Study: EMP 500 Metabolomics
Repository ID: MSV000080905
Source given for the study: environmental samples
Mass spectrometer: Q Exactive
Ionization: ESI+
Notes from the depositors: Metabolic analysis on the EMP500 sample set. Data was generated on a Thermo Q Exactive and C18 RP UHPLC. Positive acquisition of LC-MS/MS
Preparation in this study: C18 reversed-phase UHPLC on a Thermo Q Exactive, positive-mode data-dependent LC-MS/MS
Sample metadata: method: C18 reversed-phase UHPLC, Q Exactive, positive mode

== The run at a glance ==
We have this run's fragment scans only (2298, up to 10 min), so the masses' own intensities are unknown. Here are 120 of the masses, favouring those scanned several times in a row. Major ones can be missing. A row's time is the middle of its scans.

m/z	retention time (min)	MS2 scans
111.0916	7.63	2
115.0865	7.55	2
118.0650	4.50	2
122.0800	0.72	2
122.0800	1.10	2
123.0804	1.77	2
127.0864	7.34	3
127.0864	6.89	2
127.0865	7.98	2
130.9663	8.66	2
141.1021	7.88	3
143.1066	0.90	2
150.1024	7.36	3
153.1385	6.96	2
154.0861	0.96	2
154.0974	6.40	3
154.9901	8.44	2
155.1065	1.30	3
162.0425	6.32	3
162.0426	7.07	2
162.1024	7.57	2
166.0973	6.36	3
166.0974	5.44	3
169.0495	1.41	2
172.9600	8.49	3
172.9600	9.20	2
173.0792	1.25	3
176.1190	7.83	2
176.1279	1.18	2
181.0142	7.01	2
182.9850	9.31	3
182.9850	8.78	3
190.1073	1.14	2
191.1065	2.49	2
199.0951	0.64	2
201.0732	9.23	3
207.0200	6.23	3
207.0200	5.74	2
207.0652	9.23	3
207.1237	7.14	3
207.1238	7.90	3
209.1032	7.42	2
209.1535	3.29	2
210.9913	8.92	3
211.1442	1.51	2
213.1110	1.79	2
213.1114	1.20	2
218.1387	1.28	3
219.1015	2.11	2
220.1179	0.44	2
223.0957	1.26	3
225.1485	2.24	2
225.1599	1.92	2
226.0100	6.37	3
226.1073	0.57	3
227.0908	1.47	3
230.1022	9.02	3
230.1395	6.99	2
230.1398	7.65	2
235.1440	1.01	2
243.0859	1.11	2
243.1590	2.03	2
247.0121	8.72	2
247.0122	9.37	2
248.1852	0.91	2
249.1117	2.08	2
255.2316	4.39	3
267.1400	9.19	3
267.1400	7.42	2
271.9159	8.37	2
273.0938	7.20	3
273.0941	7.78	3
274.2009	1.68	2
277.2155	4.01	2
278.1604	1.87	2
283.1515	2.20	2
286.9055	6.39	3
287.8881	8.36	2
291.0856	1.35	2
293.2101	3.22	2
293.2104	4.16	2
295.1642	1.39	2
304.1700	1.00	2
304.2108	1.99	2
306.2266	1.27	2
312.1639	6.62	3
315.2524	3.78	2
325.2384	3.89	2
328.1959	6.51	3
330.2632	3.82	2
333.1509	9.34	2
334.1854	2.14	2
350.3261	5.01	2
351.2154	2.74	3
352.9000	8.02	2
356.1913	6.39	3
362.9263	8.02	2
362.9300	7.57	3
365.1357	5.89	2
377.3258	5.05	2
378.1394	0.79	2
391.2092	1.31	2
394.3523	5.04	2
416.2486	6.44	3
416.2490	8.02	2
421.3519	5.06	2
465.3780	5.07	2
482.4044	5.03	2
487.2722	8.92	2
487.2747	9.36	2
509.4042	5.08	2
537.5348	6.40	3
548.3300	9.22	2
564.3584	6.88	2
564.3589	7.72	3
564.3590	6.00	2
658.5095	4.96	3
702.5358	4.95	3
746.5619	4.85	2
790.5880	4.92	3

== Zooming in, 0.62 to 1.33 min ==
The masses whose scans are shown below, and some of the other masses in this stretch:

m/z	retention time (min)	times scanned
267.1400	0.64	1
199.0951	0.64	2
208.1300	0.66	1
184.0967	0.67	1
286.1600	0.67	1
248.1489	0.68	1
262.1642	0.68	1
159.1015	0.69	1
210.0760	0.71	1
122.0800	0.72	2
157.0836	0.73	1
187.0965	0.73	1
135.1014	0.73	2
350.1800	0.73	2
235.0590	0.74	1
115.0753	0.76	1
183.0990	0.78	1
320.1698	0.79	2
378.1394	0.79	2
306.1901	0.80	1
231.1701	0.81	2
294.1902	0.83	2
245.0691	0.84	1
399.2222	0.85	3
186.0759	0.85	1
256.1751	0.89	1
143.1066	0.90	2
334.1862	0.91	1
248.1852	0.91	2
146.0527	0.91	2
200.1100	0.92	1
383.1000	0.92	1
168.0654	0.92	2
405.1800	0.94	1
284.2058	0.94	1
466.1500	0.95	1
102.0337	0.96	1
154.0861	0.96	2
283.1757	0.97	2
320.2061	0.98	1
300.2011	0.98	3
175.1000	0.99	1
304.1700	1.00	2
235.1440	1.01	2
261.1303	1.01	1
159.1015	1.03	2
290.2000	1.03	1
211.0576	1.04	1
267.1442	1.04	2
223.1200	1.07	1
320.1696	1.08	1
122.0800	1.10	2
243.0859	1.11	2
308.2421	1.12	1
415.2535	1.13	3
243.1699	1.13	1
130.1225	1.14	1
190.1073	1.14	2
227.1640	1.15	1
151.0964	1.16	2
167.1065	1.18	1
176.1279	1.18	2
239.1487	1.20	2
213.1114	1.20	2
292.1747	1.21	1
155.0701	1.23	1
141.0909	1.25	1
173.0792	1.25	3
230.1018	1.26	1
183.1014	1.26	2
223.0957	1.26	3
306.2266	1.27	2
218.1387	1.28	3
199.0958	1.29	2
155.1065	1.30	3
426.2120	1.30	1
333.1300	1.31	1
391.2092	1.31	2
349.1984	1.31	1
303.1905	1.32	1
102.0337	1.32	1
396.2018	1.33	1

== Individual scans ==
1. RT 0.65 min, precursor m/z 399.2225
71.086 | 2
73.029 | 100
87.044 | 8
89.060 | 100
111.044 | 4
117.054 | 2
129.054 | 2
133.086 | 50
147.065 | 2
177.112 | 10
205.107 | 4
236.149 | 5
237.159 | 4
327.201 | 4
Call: Likely formula C17H34O10 ([M+H]+, ion C17H35O10+).
Chance of each structure for C17H34O10 [M+H]+:
O=COCCOCCOCCOCCOCCOCCOCCOCCO (in silico) 0.17
O=C(O)CCOCCOCCOCCOCCOCCOCCOCCO 0.15
other 0.68
Annotated peaks:
177.112 C8H17O4+
133.086 C6H13O3+
89.060 C4H9O2+
87.044 C4H7O2+
73.029 C3H5O2+

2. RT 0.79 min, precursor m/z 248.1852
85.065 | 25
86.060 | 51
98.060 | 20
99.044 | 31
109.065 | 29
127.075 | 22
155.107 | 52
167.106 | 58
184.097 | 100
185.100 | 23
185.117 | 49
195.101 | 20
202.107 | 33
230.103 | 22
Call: Ion formula probably C12H26NO4+.
Annotated peaks:
185.117 C10H17O3+
167.106 C10H15O2+
155.107 C9H15O2+
127.075 C7H11O2+
109.065 C7H9O+
99.044 C5H7O2+
85.065 C5H9O+ loss of C7H17NO3

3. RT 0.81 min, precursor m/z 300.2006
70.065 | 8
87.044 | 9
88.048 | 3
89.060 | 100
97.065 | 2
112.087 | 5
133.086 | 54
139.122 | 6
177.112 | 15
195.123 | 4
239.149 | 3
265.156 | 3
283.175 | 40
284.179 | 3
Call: C12H26O7, seen as [M+NH4]+; assigned to Hexaethylene glycol, OCCOCCOCCOCCOCCOCCO. Likely class: Organooxygen compounds.
Chance of each structure for C12H26O7 [M+NH4]+:
Hexaethylene glycol, OCCOCCOCCOCCOCCOCCO 0.93
other 0.07
Annotated peaks:
283.175 C12H27O7+ loss of NH3
133.086 C6H13O3+
89.060 C4H9O2+
87.044 C4H7O2+

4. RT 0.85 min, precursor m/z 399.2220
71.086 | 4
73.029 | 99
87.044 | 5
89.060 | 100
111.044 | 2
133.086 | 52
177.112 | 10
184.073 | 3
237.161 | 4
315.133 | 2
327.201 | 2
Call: Likely formula C17H34O10 ([M+H]+, ion C17H35O10+).
Chance of each structure for C17H34O10 [M+H]+:
O=COCCOCCOCCOCCOCCOCCOCCOCCO (in silico) 0.17
O=C(O)CCOCCOCCOCCOCCOCCOCCOCCO 0.15
other 0.68
Annotated peaks:
177.112 C8H17O4+
133.086 C6H13O3+
89.060 C4H9O2+
87.044 C4H7O2+
73.029 C3H5O2+

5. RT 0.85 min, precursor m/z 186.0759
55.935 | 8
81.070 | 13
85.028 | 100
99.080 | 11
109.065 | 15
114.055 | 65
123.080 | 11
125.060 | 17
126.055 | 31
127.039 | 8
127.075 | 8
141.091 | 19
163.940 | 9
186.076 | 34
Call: Ion formula probably C8H12NO4+.
Annotated peaks:
186.076 precursor
127.075 C7H11O2+ loss of CHNO2
127.039 C6H7O3+ loss of C2H5NO
126.055 C6H8NO2+ loss of C2H4O2
125.060 C7H9O2+ loss of CH3NO2
114.055 C5H8NO2+ loss of C3H4O2
109.065 C7H9O+ loss of CH3NO3
99.080 C6H11O+ loss of C2HNO3
85.028 C4H5O2+ loss of C4H7NO2
81.070 C6H9+ loss of C2H3NO4

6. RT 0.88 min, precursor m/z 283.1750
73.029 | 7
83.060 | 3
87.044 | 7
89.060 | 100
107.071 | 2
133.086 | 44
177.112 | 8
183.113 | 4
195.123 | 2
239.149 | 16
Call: [M+H]+, C12H26O7, C(O)COCCOCCOCCOCCOCCO, Hexaethylene glycol [level 2]. Compound class: Organic oxygen compounds / Organooxygen compounds.
Annotated peaks:
239.149 C10H23O6+ loss of C2H4O
195.123 C8H19O5+ loss of C4H8O2
177.112 C8H17O4+ loss of C4H10O3
133.086 C6H13O3+ loss of C6H14O4
89.060 C4H9O2+ loss of C8H18O5
87.044 C4H7O2+

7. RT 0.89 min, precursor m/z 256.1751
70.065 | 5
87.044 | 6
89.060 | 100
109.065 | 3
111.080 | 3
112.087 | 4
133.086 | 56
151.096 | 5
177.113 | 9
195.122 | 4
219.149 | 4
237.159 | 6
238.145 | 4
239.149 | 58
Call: Likely pentaethylene glycol, OCCOCCOCCOCCOCCO (C10H22O6, [M+NH4]+). Likely class: Organooxygen compounds.
Chance of each structure for C10H22O6 [M+NH4]+:
pentaethylene glycol, OCCOCCOCCOCCOCCO 0.89
other 0.11
Annotated peaks:
239.149 C10H23O6+ loss of NH3
177.113 C8H17O4+
151.096 C6H15O4+ loss of C4H11NO2
133.086 C6H13O3+
89.060 C4H9O2+
87.044 C4H7O2+

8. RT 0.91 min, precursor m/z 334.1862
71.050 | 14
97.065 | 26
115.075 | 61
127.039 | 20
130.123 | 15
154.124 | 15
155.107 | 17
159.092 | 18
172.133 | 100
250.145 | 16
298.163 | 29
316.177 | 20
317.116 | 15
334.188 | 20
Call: Ion formula probably C15H28NO7+.
Annotated peaks:
334.188 precursor
316.177 C15H26NO6+ loss of H2O
298.163 C15H24NO5+ loss of 2 H2O
250.145 C14H20NO3+
172.133 C9H18NO2+ loss of C6H10O5
155.107 C9H15O2+ loss of C6H13NO5
154.124 C9H16NO+ loss of C6H12O6
130.123 C7H16NO+
127.039 C6H7O3+
115.075 C6H11O2+
97.065 C6H9O+
71.050 C4H7O+

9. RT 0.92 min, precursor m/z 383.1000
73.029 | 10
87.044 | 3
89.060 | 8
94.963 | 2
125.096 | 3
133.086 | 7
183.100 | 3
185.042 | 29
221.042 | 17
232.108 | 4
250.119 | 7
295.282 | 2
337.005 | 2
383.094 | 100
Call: Fragments with one fitting formula: 89.060 C4H9O2+, 87.044 C4H7O2+, 73.029 C3H5O2+. No formula scored well. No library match.

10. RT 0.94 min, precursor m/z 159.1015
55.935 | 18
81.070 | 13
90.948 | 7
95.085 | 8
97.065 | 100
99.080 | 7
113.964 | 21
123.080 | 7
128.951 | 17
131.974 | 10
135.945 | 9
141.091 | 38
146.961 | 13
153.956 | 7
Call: Likely formula C8H14O3 ([M+H]+, ion C8H15O3+).
Annotated peaks:
141.091 C8H13O2+ loss of H2O
123.080 C8H11O+ loss of 2 H2O
99.080 C6H11O+ loss of C2H4O2
97.065 C6H9O+ loss of C2H6O2
95.085 C7H11+ loss of CH2O2 + H2O
81.070 C6H9+ loss of C2H6O3

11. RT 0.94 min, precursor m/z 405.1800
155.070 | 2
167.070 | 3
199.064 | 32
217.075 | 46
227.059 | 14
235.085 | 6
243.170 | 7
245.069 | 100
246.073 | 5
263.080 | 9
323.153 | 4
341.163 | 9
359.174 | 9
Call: Formula candidates: C16H29N4O6S+ 0.26. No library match.

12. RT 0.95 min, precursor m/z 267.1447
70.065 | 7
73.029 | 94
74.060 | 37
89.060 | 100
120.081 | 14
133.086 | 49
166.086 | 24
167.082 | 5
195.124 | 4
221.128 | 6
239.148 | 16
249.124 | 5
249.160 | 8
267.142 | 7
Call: Fragments with one fitting formula: 133.086 C6H13O3+, 120.081 C8H10N+, 89.060 C4H9O2+, 74.060 C3H8NO+, 73.029 C3H5O2+, 70.065 C4H8N+. Formula candidates: C12H19N4O3+ 0.47. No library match.

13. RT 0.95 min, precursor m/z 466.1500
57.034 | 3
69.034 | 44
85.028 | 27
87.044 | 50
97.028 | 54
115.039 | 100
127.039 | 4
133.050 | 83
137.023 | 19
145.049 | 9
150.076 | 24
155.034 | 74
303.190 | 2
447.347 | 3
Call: Formula candidates: C25H24NO8+ 0.65. If C25H24NO8+: fragments: 155.034 C7H7O4+, 150.076 C5H12NO4+, 145.049 C6H9O4+, 137.023 C7H5O3+, 133.050 C5H9O4+, 115.039 C5H7O3+, 97.028 C5H5O2+, 87.044 C4H7O2+, 85.028 C4H5O2+, 69.034 C4H5O+. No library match.

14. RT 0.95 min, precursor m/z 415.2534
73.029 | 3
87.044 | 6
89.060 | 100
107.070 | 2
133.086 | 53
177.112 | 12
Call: Formula C18H38O10, ion [M+H]+. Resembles Nonaethylene glycol (OCCOCCOCCOCCOCCOCCOCCOCCOCCO) but not peak for peak; possibly an isomer. Belongs to Organic oxygen compounds / Organooxygen compounds.
Annotated peaks:
177.112 C8H17O4+
133.086 C6H13O3+
107.070 C4H11O3+
89.060 C4H9O2+
87.044 C4H7O2+

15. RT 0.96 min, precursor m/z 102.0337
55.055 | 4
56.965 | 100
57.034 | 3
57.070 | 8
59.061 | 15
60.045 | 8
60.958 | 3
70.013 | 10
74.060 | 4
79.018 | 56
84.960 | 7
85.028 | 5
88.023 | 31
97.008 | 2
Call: No formula scored well. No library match.

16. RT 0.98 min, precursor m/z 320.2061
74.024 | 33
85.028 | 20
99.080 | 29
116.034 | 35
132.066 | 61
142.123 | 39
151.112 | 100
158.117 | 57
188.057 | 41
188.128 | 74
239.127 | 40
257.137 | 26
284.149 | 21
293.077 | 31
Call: Ion formula probably C15H30NO6+.
Annotated peaks:
257.137 C13H21O5+
239.127 C13H19O4+
188.128 C9H18NO3+ loss of C6H12O3
158.117 C8H16NO2+ loss of C7H14O4
151.112 C10H15O+
142.123 C8H16NO+ loss of C7H14O5
132.066 C5H10NO3+ loss of C10H20O3
116.034 C4H6NO3+
99.080 C6H11O+
85.028 C4H5O2+
74.024 C2H4NO2+

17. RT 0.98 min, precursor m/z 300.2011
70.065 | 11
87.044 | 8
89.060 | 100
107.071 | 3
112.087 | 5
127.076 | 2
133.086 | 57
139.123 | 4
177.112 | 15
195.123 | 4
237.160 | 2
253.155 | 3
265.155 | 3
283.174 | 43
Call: C12H26O7, seen as [M+NH4]+; assigned to Hexaethylene glycol, OCCOCCOCCOCCOCCOCCO. Likely class: Organooxygen compounds.
Chance of each structure for C12H26O7 [M+NH4]+:
Hexaethylene glycol, OCCOCCOCCOCCOCCOCCO 0.93
other 0.07
Annotated peaks:
283.174 C12H27O7+ loss of NH3
195.123 C8H19O5+ loss of C4H11NO2
133.086 C6H13O3+
89.060 C4H9O2+
87.044 C4H7O2+

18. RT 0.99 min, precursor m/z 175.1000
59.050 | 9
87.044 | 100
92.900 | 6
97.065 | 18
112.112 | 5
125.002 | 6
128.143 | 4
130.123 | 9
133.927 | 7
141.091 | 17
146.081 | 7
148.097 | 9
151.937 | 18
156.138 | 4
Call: No formula scored well. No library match.

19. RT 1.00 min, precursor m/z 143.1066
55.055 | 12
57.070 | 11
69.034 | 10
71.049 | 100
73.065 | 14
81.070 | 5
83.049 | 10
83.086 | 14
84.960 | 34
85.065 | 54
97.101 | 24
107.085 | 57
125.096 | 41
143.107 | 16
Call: The ion is C8H15O2+.
Annotated peaks:
143.107 precursor
125.096 C8H13O+ loss of H2O
107.085 C8H11+ loss of 2 H2O
97.101 C7H13+ loss of CH2O2
85.065 C5H9O+ loss of C3H6O
83.086 C6H11+ loss of C2H4O2
83.049 C5H7O+ loss of C3H8O
81.070 C6H9+ loss of C2H6O2
73.065 C4H9O+ loss of C4H6O
71.049 C4H7O+ loss of C4H8O
69.034 C4H5O+ loss of C4H10O
57.070 C4H9+ loss of C4H6O2
55.055 C4H7+ loss of C4H8O2

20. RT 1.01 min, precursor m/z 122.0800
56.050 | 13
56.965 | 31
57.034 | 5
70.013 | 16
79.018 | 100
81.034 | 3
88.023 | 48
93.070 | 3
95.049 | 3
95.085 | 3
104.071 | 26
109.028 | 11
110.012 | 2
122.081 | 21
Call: Precursor loses H2O to 104.071. Fragments with one fitting formula: 104.071 C4H10NO2+, 56.050 C3H6N+. No formula scored well. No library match.

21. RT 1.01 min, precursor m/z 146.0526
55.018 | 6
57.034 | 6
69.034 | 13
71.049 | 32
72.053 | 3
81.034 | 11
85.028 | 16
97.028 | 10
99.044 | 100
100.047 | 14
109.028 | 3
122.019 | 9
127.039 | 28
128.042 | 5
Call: The ion is C6H9O4+. The selected precursor is its M+1 isotope peak.

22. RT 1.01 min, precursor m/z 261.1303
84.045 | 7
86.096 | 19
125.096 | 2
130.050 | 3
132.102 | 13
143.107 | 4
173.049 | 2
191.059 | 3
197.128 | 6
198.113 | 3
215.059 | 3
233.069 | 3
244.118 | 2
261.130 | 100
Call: Fragments with one fitting formula: 132.102 C6H14NO2+, 86.096 C5H12N+, 84.045 C4H6NO+. No formula scored well. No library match.

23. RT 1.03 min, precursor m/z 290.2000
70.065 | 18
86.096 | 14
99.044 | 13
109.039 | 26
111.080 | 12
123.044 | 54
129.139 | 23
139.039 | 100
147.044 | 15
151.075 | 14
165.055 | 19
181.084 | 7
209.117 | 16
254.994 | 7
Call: Fragments with one fitting formula: 129.139 C7H17N2+, 86.096 C5H12N+, 70.065 C4H8N+. No formula scored well. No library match.

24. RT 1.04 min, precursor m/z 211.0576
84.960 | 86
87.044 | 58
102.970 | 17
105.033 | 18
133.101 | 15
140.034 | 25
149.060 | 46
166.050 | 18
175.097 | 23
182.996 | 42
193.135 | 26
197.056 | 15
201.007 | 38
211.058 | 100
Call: Fragments with one fitting formula: 140.034 C6H6NO3+, 87.044 C4H7O2+. No formula scored well. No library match.

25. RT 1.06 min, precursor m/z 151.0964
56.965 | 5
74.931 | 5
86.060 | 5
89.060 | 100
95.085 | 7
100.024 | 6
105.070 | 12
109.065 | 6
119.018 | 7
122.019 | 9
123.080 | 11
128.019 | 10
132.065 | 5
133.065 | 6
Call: [M+H]+ of C6H14O4; best candidate, uncertain: Triethylene glycol, OCCOCCOCCO.
Chance of each structure for C6H14O4 [M+H]+:
Triethylene glycol, OCCOCCOCCO 0.53
other 0.47
Annotated peaks:
89.060 C4H9O2+ loss of C2H6O2

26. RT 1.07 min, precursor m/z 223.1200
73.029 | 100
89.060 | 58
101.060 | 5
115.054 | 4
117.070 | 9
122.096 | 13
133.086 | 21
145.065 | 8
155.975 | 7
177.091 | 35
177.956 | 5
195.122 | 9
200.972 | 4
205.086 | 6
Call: Fragments with one fitting formula: 122.096 C8H12N+, 117.070 C9H9+, 89.060 C4H9O2+, 73.029 C3H5O2+. No formula scored well. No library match.

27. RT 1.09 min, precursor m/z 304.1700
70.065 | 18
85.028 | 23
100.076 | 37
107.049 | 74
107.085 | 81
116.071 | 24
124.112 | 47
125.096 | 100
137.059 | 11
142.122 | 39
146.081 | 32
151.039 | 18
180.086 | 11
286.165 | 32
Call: Fragments with one fitting formula: 146.081 C6H12NO3+, 125.096 C8H13O+, 124.112 C8H14N+, 116.071 C5H10NO2+, 107.085 C8H11+, 85.028 C4H5O2+, 70.065 C4H8N+. Formula candidates: C21H22NO+ 0.41. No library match.

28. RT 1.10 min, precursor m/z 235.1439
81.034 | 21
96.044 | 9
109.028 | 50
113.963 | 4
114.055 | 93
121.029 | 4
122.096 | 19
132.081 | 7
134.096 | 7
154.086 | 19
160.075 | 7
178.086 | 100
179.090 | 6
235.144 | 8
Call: Ion formula probably C13H19N2O2+.
Annotated peaks:
235.144 precursor
178.086 C10H12NO2+ loss of C3H7N
160.075 C10H10NO+ loss of C3H9NO
154.086 C8H12NO2+ loss of C5H7N
134.096 C9H12N+ loss of C4H7NO2
132.081 C9H10N+ loss of C4H9NO2
122.096 C8H12N+ loss of C5H7NO2
121.029 C7H5O2+ loss of C6H14N2
114.055 C5H8NO2+ loss of C8H11N
109.028 C6H5O2+ loss of C7H14N2
96.044 C5H6NO+ loss of C8H13NO
81.034 C5H5O+ loss of C8H14N2O

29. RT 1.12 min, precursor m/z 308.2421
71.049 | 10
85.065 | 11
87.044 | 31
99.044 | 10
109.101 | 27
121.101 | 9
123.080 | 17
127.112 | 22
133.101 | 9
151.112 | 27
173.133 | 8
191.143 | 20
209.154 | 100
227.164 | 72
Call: Likely formula C15H30O5 ([M+NH4]+, ion C15H34NO5+).
Annotated peaks:
227.164 C13H23O3+
209.154 C13H21O2+
191.143 C13H19O+
151.112 C10H15O+
133.101 C10H13+
127.112 C8H15O+
123.080 C8H11O+
121.101 C9H13+
109.101 C8H13+
99.044 C5H7O2+
87.044 C4H7O2+
85.065 C5H9O+
71.049 C4H7O+

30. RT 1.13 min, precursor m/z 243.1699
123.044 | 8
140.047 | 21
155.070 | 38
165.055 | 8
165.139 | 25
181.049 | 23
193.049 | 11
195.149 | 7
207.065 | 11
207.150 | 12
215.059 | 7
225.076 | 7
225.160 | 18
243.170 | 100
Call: Likely formula C12H22N2O3 ([M+H]+, ion C12H23N2O3+). Likely class: Carboxylic acids and derivatives. This scan alone may not settle the call.
Annotated peaks:
243.170 precursor
225.160 C12H21N2O2+ loss of H2O
207.150 C12H19N2O+ loss of 2 H2O
195.149 C11H19N2O+ loss of CH4O2
165.139 C10H17N2+ loss of C2H6O3
155.070 C8H11O3+ loss of C4H12N2
140.047 C7H8O3+•
123.044 C7H7O2+

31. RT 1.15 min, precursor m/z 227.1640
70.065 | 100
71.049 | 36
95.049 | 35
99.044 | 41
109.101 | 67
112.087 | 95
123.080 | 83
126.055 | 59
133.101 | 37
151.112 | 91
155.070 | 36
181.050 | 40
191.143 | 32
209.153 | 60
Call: Precursor loses H2O to 209.153, 2 H2O to 191.143. Fragments with one fitting formula: 151.112 C10H15O+, 123.080 C8H11O+, 109.101 C8H13+, 95.049 C6H7O+, 71.049 C4H7O+. No formula scored well. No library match.

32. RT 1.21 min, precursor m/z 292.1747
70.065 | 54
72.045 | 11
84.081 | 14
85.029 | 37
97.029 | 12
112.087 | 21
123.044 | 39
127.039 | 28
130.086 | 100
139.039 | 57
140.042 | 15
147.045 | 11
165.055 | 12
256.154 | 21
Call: Ion formula probably C13H26NO6+.
Annotated peaks:
256.154 C13H22NO4+ loss of 2 H2O
147.045 C9H7O2+
139.039 C7H7O3+
130.086 C6H12NO2+ loss of C7H14O4
127.039 C6H7O3+
123.044 C7H7O2+
97.029 C5H5O2+
85.029 C4H5O2+
84.081 C5H10N+
72.045 C3H6NO+
70.065 C4H8N+

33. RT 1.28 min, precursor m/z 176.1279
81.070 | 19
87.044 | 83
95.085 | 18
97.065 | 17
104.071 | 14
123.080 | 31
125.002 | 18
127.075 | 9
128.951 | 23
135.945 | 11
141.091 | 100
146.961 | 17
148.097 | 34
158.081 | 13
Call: The ion is C8H18NO3+.
Annotated peaks:
141.091 C8H13O2+ loss of H2O + NH3
127.075 C7H11O2+
123.080 C8H11O+ loss of 2 H2O + NH3
97.065 C6H9O+
95.085 C7H11+
87.044 C4H7O2+ loss of C4H11NO
81.070 C6H9+

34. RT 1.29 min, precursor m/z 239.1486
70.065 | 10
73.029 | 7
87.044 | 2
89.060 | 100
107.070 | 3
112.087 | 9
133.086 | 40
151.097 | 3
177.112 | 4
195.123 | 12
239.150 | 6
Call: The ion is C10H23O6+. Likely class: Organooxygen compounds. Possibly formed in the source.
Annotated peaks:
239.150 precursor
195.123 C8H19O5+ loss of C2H4O
177.112 C8H17O4+ loss of C2H6O2
133.086 C6H13O3+ loss of C4H10O3
89.060 C4H9O2+ loss of C6H14O4
73.029 C3H5O2+

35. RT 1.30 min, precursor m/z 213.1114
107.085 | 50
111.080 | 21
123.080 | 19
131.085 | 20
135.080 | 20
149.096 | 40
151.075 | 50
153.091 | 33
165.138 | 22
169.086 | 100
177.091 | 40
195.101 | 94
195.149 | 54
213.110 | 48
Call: Ion formula probably C11H17O4+. This scan alone may not settle the call.
Annotated peaks:
213.110 precursor
195.101 C11H15O3+ loss of H2O
177.091 C11H13O2+ loss of 2 H2O
169.086 C9H13O3+ loss of C2H4O
153.091 C9H13O2+ loss of C2H4O2
151.075 C9H11O2+ loss of C2H6O2
149.096 C10H13O+ loss of CH2O2 + H2O
135.080 C9H11O+ loss of C2H6O3
131.085 C10H11+
123.080 C8H11O+ loss of C3H6O3
111.080 C7H11O+ loss of C4H6O3
107.085 C8H11+ loss of C3H6O4

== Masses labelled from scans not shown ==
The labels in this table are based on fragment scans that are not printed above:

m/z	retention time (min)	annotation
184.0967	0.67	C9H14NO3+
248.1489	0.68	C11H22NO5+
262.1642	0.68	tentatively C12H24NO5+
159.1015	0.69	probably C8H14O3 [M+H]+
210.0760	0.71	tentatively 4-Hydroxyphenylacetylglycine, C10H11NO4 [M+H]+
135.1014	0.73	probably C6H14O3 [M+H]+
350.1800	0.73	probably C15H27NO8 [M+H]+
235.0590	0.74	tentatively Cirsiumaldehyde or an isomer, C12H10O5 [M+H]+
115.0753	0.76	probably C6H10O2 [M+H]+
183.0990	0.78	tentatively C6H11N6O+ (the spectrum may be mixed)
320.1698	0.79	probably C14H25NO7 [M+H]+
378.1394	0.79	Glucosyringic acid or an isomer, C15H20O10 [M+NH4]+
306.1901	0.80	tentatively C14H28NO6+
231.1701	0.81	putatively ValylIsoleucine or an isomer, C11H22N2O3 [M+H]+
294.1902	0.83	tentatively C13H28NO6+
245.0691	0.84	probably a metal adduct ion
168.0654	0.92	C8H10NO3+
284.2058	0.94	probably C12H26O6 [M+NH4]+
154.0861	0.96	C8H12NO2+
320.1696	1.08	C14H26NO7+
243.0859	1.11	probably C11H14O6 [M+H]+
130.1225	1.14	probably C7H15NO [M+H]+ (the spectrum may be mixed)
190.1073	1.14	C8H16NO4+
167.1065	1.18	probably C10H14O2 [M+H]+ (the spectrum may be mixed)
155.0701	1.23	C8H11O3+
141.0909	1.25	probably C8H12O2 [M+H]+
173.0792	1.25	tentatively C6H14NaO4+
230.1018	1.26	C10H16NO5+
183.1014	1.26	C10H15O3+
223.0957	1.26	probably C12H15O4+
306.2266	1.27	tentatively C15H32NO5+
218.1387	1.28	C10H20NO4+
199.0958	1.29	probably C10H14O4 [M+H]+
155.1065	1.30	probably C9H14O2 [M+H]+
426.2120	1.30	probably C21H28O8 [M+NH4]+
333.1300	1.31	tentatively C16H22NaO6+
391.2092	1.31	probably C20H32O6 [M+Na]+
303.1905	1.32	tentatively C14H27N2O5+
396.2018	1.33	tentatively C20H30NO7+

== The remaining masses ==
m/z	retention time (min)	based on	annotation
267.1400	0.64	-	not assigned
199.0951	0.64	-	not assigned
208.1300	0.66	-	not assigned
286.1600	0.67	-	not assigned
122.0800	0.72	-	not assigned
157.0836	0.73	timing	probably [M+Na]+ of the molecule that gives 135.1014 (C6H14O3)
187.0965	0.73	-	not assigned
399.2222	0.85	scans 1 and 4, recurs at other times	probably C17H34O10 [M+H]+ (perhaps background, or a peak's tail)
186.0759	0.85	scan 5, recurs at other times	tentatively C8H12NO4+ (perhaps background, or a peak's tail)
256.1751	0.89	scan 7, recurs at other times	likely pentaethylene glycol, C10H22O6 [M+NH4]+, usually a lab contaminant (perhaps background, or a peak's tail)
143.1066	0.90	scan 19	C8H15O2+
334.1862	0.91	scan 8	tentatively C15H28NO7+
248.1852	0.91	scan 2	tentatively C12H26NO4+
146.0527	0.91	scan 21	perhaps an isotope peak of C6H9O4+
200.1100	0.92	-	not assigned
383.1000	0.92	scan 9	not assigned
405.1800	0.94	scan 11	not assigned
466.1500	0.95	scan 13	not assigned
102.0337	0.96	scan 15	not assigned
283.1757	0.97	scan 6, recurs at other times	putatively Hexaethylene glycol, C12H26O7 [M+H]+, usually a lab contaminant (perhaps background, or a peak's tail)
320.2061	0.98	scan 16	tentatively C15H30NO6+
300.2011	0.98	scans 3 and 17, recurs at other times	Hexaethylene glycol, C12H26O7 [M+NH4]+, usually a lab contaminant (perhaps background, or a peak's tail)
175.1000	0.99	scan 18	not assigned
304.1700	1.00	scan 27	not assigned
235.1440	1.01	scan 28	tentatively C13H19N2O2+
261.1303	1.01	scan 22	not assigned
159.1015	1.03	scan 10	probably C8H14O3 [M+H]+
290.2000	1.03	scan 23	not assigned
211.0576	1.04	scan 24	not assigned
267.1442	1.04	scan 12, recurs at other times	not assigned (perhaps background, or a peak's tail)
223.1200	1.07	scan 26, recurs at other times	not assigned (perhaps background, or a peak's tail)
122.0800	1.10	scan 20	not assigned
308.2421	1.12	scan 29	probably C15H30O5 [M+NH4]+
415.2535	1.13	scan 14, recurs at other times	tentatively Nonaethylene glycol or an isomer, C18H38O10 [M+H]+, usually a lab contaminant (perhaps background, or a peak's tail)
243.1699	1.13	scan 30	probably C12H22N2O3 [M+H]+
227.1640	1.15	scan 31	not assigned
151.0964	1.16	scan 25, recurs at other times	tentatively Triethylene glycol, C6H14O4 [M+H]+, usually a lab contaminant (perhaps background, or a peak's tail)
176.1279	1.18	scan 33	C8H18NO3+
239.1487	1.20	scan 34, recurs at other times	C10H23O6+ (perhaps background, or a peak's tail)
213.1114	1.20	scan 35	tentatively C11H17O4+
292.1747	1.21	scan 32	tentatively C13H26NO6+
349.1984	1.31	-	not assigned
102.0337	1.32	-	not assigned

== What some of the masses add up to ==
- At 0.73 min, 2 masses probably come from one molecule, C6H14O3: 135.1014 [M+H]+ and 157.0836 [M+Na]+.